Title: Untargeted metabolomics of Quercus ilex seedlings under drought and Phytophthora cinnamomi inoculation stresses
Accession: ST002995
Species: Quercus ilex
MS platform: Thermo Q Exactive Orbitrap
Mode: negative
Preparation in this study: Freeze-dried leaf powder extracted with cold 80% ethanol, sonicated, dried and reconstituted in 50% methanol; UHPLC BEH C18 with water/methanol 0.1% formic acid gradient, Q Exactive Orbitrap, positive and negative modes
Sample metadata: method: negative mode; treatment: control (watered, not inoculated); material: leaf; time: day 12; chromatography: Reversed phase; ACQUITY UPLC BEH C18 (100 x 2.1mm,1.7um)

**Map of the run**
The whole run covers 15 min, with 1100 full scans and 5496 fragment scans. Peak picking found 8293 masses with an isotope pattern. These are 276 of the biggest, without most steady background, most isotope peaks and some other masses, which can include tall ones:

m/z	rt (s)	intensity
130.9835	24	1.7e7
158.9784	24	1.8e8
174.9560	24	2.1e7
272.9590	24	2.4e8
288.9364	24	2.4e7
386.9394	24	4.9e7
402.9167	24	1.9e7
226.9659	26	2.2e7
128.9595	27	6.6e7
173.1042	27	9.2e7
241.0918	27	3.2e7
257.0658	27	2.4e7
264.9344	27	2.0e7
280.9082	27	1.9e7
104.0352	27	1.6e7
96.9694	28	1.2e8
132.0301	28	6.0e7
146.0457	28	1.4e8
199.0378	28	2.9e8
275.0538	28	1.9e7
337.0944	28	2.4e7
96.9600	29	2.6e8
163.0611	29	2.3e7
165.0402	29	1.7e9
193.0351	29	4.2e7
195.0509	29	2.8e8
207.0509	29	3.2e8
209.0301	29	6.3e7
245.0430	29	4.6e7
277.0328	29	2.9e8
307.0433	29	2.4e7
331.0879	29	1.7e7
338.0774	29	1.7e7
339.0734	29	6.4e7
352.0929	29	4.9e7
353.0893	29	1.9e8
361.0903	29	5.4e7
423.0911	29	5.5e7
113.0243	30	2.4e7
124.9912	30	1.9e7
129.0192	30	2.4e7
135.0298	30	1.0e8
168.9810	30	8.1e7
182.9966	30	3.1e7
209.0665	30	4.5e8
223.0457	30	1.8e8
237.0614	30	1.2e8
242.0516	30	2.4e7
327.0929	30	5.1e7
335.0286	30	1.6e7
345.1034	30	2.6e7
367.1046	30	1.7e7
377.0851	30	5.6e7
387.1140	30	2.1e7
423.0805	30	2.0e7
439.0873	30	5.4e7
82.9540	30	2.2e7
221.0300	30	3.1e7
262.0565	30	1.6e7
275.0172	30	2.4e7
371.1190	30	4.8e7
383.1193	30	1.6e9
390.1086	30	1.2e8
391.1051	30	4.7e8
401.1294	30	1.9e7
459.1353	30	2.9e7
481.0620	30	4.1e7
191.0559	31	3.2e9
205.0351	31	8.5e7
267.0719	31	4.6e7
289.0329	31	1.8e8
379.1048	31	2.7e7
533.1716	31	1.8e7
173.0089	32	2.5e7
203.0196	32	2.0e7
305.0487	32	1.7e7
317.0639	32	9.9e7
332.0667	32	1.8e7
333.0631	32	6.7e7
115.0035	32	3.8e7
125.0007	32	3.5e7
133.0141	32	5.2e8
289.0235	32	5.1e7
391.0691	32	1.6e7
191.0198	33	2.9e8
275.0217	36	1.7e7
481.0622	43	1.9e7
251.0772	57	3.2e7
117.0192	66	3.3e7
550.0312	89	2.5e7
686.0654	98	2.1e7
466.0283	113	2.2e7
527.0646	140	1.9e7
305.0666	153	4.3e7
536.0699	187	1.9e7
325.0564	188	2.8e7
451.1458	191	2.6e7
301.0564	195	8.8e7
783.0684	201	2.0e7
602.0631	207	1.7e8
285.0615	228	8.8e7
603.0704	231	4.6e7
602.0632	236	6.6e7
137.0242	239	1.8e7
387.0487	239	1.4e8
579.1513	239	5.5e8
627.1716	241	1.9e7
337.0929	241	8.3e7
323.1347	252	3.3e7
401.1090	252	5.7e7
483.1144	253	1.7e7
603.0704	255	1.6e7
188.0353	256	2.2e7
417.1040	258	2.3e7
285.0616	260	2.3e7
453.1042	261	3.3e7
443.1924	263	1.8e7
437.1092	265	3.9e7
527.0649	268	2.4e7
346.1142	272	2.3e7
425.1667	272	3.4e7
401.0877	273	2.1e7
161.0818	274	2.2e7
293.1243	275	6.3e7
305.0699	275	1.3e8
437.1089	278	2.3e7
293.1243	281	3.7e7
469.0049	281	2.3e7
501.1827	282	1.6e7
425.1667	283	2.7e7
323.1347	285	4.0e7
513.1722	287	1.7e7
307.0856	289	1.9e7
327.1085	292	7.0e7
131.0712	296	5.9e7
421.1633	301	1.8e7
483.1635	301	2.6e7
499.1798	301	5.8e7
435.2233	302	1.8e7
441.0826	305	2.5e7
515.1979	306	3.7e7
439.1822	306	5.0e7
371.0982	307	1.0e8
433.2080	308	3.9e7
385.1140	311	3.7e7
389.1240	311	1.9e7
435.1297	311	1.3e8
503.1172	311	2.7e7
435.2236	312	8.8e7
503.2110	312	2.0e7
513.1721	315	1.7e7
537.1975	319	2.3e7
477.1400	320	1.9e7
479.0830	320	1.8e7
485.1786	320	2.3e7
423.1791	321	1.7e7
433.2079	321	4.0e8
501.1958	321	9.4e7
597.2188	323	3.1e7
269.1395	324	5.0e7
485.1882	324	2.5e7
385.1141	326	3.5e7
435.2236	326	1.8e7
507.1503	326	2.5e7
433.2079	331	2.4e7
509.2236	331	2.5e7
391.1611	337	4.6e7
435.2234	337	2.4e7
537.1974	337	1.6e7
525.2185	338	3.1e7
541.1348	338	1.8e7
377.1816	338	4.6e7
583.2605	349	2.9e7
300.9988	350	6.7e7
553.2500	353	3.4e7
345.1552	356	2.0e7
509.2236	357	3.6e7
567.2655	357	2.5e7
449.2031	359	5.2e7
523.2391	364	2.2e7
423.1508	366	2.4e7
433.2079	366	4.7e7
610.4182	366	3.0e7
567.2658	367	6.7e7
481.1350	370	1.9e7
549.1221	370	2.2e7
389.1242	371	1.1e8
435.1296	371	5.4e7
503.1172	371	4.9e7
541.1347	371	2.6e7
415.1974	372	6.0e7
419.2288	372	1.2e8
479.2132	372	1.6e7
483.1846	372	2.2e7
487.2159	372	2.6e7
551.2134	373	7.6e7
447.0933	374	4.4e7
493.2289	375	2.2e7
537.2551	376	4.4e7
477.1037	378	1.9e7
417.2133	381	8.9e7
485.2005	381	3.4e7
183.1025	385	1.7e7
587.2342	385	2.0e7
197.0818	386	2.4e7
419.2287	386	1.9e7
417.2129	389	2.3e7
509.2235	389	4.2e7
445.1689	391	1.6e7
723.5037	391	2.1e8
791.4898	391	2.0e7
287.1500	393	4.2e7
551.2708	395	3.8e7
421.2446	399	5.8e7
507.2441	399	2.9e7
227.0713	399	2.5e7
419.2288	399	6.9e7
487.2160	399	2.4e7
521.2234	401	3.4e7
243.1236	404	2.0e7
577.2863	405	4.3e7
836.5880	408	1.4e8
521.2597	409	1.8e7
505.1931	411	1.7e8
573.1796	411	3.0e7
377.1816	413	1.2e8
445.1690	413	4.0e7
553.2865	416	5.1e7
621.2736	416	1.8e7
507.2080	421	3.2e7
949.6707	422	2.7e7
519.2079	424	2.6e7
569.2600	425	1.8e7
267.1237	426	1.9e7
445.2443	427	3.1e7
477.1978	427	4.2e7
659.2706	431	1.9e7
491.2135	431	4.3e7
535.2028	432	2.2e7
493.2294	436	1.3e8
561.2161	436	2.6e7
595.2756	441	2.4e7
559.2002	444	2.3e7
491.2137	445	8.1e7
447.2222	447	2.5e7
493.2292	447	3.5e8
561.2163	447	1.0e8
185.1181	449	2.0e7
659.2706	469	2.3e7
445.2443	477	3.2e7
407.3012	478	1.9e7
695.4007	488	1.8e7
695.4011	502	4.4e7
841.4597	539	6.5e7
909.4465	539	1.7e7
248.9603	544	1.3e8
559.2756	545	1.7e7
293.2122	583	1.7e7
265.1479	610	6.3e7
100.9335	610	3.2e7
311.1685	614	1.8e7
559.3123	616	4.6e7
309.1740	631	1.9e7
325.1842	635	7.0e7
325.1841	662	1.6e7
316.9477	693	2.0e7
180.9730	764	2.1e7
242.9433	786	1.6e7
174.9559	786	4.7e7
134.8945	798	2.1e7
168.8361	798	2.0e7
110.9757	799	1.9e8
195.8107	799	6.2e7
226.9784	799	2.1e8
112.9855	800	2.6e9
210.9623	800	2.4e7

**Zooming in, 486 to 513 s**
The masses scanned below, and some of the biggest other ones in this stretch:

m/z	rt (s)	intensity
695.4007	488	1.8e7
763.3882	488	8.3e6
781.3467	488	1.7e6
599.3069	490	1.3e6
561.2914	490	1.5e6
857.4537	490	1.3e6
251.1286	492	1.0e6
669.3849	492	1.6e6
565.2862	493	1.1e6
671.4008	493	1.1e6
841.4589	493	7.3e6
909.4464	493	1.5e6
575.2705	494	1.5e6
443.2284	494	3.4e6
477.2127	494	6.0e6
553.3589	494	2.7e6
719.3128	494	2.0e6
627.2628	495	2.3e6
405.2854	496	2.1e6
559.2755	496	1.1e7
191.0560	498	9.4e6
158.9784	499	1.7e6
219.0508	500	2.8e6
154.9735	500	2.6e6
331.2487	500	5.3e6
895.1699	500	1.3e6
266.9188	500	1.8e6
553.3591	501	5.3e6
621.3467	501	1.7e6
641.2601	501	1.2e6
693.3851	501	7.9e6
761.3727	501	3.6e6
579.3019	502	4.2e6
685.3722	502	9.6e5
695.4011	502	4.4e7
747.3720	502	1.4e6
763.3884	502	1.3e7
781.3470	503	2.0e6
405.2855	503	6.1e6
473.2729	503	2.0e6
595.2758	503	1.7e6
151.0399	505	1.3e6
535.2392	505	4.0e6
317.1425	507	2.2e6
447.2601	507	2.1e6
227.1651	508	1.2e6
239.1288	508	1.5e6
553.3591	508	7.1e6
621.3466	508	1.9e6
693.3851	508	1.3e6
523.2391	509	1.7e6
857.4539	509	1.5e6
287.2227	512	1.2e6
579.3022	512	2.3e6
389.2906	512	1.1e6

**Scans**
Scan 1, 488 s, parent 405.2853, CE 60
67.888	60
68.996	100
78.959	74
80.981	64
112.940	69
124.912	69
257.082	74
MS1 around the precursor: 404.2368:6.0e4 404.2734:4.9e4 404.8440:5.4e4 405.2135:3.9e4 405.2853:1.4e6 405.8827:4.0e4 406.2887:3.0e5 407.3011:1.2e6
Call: Ion formula probably C21H41O7-. This scan alone may not settle the call. Some main peaks are unassigned, so the spectrum may be mixed.

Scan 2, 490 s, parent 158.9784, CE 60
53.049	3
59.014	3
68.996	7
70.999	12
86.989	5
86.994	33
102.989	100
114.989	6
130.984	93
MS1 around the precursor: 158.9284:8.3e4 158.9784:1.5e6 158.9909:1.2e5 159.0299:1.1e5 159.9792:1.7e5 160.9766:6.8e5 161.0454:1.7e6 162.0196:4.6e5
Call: Reads as magnesium adduct ion (MgC3H3O6-).

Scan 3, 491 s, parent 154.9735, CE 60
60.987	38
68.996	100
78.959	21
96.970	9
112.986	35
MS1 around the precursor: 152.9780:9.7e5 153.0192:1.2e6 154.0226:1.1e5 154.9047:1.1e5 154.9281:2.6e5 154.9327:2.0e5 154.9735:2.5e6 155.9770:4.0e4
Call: Likely inorganic or metal-containing ion.

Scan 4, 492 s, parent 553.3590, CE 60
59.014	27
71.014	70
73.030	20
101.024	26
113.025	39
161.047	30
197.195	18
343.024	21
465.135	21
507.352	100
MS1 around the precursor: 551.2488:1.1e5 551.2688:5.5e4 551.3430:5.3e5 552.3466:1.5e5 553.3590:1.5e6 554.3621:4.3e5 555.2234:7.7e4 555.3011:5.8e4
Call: The ion is C27H53O11-.
Peaks:
59.014: C2H3O2-
71.014: C3H3O2-
73.030: C3H5O2-
101.024: C4H5O3-
113.025: C5H5O3-
161.047: C6H9O5-

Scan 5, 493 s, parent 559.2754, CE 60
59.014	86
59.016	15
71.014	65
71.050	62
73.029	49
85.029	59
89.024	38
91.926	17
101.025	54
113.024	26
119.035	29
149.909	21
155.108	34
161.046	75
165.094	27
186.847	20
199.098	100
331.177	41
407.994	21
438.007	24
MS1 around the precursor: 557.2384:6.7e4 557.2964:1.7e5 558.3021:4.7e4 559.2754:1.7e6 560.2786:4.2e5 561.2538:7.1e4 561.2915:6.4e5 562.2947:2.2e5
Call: The ion is C27H43O12-.
Peaks:
59.014: C2H3O2-
71.014: C3H3O2-
71.050: C4H7O-
73.029: C3H5O2-
85.029: C4H5O2-
89.024: C3H5O3-
101.025: C4H5O3-
113.024: C5H5O3-
119.035: C4H7O4-
155.108: C9H15O2-
161.046: C6H9O5-
199.098: C10H15O4-
331.177: C16H27O7-

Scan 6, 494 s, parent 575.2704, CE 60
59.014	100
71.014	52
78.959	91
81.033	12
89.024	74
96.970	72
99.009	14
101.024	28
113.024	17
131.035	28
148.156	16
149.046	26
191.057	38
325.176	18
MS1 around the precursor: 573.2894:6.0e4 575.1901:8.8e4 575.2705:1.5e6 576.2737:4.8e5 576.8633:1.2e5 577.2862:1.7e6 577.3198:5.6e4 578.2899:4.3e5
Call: Ion formula probably C27H43O13-.
Peaks:
59.014: C2H3O2-
71.014: C3H3O2-
89.024: C3H5O3-
99.009: C4H3O3-
101.024: C4H5O3-
113.024: C5H5O3-
131.035: C5H7O4-
149.046: C5H9O5-
191.057: C7H11O6-

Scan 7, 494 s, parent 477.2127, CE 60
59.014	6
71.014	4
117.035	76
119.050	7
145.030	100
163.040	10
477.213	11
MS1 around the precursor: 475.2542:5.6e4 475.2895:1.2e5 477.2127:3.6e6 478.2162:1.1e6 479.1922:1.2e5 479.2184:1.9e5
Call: C25H33O9-; most likely C25H34O9 as [M-H]-. No structure assigned.
Peaks:
59.014: C2H3O2-
117.035: C8H5O-
119.050: C8H7O-
145.030: C9H5O2-
163.040: C9H7O3-
477.213: C25H33O9- precursor

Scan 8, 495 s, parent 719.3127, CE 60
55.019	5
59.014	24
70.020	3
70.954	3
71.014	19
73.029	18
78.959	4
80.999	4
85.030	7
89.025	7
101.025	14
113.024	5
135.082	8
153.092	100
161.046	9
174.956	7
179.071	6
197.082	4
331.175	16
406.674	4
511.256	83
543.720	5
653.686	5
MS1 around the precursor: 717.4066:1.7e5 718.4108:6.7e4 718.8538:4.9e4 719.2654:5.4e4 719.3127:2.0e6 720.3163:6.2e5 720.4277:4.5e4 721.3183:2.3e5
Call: Ion formula probably C33H51O17-.
Peaks:
55.019: C3H3O-
59.014: C2H3O2-
71.014: C3H3O2-
73.029: C3H5O2-
85.030: C4H5O2-
89.025: C3H5O3-
101.025: C4H5O3-
113.024: C5H5O3-
135.082: C9H11O-
153.092: C9H13O2-
161.046: C6H9O5-
179.071: C10H11O3-
197.082: C10H13O4-
511.256: C26H39O10-

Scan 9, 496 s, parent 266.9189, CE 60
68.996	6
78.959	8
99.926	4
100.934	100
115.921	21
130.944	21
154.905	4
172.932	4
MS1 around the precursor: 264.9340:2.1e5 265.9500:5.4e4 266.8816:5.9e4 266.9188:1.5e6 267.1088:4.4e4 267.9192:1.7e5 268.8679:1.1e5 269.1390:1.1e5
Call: Likely inorganic or metal-containing ion.

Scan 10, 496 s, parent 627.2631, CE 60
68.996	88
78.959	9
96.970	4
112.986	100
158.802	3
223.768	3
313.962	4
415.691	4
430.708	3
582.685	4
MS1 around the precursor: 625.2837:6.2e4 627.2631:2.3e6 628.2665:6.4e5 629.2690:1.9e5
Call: Ion formula probably C28H44NaO14-. This ion alone may not settle the call.
Peaks:
68.996: CH2NaO2-
112.986: C2H2NaO4-

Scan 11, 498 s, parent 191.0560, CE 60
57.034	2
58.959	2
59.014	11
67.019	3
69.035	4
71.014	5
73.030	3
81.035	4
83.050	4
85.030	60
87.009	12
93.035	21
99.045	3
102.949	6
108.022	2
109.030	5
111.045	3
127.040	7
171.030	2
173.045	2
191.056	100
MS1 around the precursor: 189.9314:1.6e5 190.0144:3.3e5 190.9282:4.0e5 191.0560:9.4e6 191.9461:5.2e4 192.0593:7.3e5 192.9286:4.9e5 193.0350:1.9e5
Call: Putatively Quinic acid (C7H12O6, [M-H]-): O=C(O)C1(O)CC(O)C(O)C(O)C1.
Peaks:
57.034: C3H5O-
59.014: C2H3O2- acetate or sugar cross-ring ion
67.019: C4H3O-
69.035: C4H5O-
71.014: C3H3O2-
73.030: C3H5O2-
81.035: C5H5O-
83.050: C5H7O-
85.030: C4H5O2-
87.009: C3H3O3-
93.035: C6H5O-
99.045: C5H7O2-
109.030: C6H5O2-
111.045: C6H7O2-
127.040: C6H7O3-
173.045: C7H9O5-
191.056: C7H11O6- precursor

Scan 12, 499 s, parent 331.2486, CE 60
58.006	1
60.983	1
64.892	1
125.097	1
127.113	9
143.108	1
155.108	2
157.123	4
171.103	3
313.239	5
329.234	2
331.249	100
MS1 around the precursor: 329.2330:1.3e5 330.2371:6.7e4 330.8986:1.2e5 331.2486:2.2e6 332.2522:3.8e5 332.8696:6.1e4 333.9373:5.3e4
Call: C18H35O5-; most likely C18H36O5 as [M-H]-. No structure assigned.
Peaks:
125.097: C8H13O-
127.113: C8H15O-
143.108: C8H15O2-
155.108: C9H15O2-
157.123: C9H17O2-
171.103: C9H15O3-
313.239: C18H33O4-
331.249: C18H35O5- precursor

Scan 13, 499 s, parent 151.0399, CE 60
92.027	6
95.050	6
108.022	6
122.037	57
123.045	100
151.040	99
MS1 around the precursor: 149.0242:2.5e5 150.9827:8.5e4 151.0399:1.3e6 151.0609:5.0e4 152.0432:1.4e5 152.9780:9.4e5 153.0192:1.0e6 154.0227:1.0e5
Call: The ion is C8H7O3-.
Peaks:
95.050: C6H7O-
122.037: C7H6O2-•
123.045: C7H7O2-
151.040: C8H7O3- precursor

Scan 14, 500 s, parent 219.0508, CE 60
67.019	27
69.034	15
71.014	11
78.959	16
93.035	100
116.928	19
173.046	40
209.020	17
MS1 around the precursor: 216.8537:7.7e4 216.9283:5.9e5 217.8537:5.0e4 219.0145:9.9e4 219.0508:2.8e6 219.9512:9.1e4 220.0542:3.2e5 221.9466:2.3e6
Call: The ion is C8H11O7-.
Peaks:
67.019: C4H3O-
69.034: C4H5O-
71.014: C3H3O2-
93.035: C6H5O-
173.046: C7H9O5-

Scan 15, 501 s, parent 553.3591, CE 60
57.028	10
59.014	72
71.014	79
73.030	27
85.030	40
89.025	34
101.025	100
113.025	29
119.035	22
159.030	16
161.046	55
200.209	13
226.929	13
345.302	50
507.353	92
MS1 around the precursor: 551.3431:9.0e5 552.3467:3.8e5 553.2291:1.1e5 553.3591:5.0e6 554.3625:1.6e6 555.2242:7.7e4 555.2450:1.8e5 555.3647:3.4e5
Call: The ion is C27H53O11-.
Peaks:
59.014: C2H3O2-
71.014: C3H3O2-
73.030: C3H5O2-
85.030: C4H5O2-
89.025: C3H5O3-
101.025: C4H5O3-
113.025: C5H5O3-
119.035: C4H7O4-
159.030: C6H7O5-
161.046: C6H9O5-
345.302: C20H41O4-

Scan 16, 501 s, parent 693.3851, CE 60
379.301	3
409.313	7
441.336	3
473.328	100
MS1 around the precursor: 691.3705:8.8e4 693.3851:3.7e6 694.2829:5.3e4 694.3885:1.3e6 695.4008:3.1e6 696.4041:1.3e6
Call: The ion is C37H57O12-. Class: Prenol lipids.
Peaks:
409.313: C28H41O2-
473.328: C29H45O5-

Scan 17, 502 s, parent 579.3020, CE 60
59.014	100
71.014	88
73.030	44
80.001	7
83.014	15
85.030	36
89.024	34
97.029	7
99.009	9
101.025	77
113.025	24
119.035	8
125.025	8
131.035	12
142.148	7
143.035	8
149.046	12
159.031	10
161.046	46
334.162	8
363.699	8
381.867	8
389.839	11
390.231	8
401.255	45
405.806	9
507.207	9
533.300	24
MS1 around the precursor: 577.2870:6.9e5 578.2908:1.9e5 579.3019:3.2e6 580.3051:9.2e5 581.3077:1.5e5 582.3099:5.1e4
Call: C27H47O13-; most likely C27H48O13 as [M-H]-. No structure assigned.
Peaks:
59.014: C2H3O2-
71.014: C3H3O2-
73.030: C3H5O2-
83.014: C4H3O2-
85.030: C4H5O2-
89.024: C3H5O3-
97.029: C5H5O2-
99.009: C4H3O3-
101.025: C4H5O3-
113.025: C5H5O3-
119.035: C4H7O4-
125.025: C6H5O3-
131.035: C5H7O4-
143.035: C6H7O4-
149.046: C5H9O5-
161.046: C6H9O5-
401.255: C21H37O7-
507.207: C22H35O13-

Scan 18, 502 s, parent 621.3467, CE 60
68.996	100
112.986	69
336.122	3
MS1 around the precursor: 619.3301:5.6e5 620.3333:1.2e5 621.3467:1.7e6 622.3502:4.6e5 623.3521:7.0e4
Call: Ion formula probably C28H54NaO13-. This ion alone may not settle the call.
Peaks:
68.996: CH2NaO2-
112.986: C2H2NaO4-

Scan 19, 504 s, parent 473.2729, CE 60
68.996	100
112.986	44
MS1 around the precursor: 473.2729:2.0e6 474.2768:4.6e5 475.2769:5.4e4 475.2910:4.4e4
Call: Ion formula probably C22H42NaO9-. This ion alone may not settle the call.
Peaks:
68.996: CH2NaO2-
112.986: C2H2NaO4-

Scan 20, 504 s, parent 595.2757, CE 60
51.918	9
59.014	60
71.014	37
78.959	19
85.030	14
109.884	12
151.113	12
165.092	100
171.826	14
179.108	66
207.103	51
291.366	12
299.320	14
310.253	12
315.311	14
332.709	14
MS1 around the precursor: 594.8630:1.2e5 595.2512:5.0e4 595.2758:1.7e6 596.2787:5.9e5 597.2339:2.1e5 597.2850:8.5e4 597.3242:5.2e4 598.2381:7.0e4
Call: Ion formula probably C30H43O12-.
Peaks:
59.014: C2H3O2-
71.014: C3H3O2-
85.030: C4H5O2-
151.113: C10H15O-
165.092: C10H13O2-
179.108: C11H15O2-
207.103: C12H15O3-

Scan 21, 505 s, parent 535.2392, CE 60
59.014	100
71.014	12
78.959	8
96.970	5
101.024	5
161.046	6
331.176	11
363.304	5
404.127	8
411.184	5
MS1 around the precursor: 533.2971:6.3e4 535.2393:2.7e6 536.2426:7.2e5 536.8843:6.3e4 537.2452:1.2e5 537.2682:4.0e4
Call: Ion formula probably C24H39O13-.
Peaks:
59.014: C2H3O2-
71.014: C3H3O2-
101.024: C4H5O3-
161.046: C6H9O5-
331.176: C16H27O7-

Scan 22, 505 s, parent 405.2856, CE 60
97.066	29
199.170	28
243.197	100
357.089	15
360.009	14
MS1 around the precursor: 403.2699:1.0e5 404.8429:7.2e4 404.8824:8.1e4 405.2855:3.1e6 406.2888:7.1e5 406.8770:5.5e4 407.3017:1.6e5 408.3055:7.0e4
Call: The ion is C21H41O7-.
Peaks:
97.066: C6H9O-
199.170: C12H23O2-
243.197: C14H27O3-

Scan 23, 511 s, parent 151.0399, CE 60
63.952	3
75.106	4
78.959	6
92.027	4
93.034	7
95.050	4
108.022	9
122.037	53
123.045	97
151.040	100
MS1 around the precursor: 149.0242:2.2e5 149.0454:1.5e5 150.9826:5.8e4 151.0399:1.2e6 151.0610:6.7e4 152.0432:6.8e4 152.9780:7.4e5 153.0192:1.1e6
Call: The ion is C8H7O3-.
Peaks:
93.034: C6H5O-
95.050: C6H7O-
122.037: C7H6O2-•
123.045: C7H7O2-
151.040: C8H7O3- precursor

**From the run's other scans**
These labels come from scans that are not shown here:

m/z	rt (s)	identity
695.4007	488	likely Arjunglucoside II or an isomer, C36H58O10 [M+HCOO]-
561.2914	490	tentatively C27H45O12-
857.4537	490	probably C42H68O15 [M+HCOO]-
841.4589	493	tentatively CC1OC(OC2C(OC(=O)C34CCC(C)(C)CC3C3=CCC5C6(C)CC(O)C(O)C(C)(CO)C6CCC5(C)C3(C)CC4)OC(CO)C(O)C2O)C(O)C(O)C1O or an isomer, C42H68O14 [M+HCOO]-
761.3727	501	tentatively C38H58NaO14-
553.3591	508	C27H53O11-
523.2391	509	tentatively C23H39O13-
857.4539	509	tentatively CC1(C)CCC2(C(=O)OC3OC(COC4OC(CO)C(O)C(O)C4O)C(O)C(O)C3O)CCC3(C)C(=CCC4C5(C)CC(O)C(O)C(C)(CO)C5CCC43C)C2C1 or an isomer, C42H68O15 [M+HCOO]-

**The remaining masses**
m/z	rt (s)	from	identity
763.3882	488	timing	probably [M+HCOO+HCOONa]- of the molecule that gives 695.4007 (likely Arjunglucoside II or an isomer)
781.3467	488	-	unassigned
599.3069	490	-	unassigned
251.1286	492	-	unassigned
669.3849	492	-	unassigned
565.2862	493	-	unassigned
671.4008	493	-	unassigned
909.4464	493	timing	probably [M+HCOO+HCOONa]- of the molecule that gives 841.4589 (C42H68O14)
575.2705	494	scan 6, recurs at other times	tentatively C27H43O13- (perhaps background, or a peak's tail)
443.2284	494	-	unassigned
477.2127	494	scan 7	probably C25H34O9 [M-H]-
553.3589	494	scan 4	C27H53O11-
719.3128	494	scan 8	tentatively C33H51O17-
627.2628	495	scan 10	tentatively C28H44NaO14-
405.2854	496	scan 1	tentatively C21H41O7- (the spectrum may be mixed)
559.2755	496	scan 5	C27H43O12-
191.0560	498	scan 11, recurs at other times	putatively Quinic acid, C7H12O6 [M-H]- (perhaps background, or a peak's tail)
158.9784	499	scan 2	probably a magnesium adduct ion
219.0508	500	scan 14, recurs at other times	C8H11O7- (perhaps background, or a peak's tail)
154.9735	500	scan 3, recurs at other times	probably an inorganic or metal-containing ion (perhaps background, or a peak's tail)
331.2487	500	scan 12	probably C18H36O5 [M-H]-
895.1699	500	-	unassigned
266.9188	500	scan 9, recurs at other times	probably an inorganic or metal-containing ion (perhaps background, or a peak's tail)
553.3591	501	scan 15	C27H53O11-
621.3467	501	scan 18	tentatively C28H54NaO13-
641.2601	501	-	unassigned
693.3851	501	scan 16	C37H57O12-
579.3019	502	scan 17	probably C27H48O13 [M-H]-
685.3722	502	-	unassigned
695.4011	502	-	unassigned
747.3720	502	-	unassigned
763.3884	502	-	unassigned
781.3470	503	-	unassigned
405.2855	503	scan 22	C21H41O7-
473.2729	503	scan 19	tentatively C22H42NaO9-
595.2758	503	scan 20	tentatively C30H43O12-
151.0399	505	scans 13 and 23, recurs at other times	C8H7O3- (perhaps background, or a peak's tail)
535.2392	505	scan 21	tentatively C24H39O13-
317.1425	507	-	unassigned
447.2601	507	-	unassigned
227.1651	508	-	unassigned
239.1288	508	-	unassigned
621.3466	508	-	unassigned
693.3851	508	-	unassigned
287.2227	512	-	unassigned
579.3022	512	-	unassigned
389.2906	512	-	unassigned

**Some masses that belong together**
- At 488 s, 2 masses probably come from one molecule, likely Arjunglucoside II or an isomer (C36H58O10): 695.4007 [M+HCOO]- and 763.3882 [M+HCOO+HCOONa]-.
- At 493 s, 2 masses probably come from one molecule, tentatively CC1OC(OC2C(OC(=O)C34CCC(C)(C)CC3C3=CCC5C6(C)CC(O)C(O)C(C)(CO)C6CCC5(C)C3(C)CC4)OC(CO)C(O)C2O)C(O)C(O)C1O or an isomer (C42H68O14): 841.4589 [M+HCOO]- and 909.4464 [M+HCOO+HCOONa]-.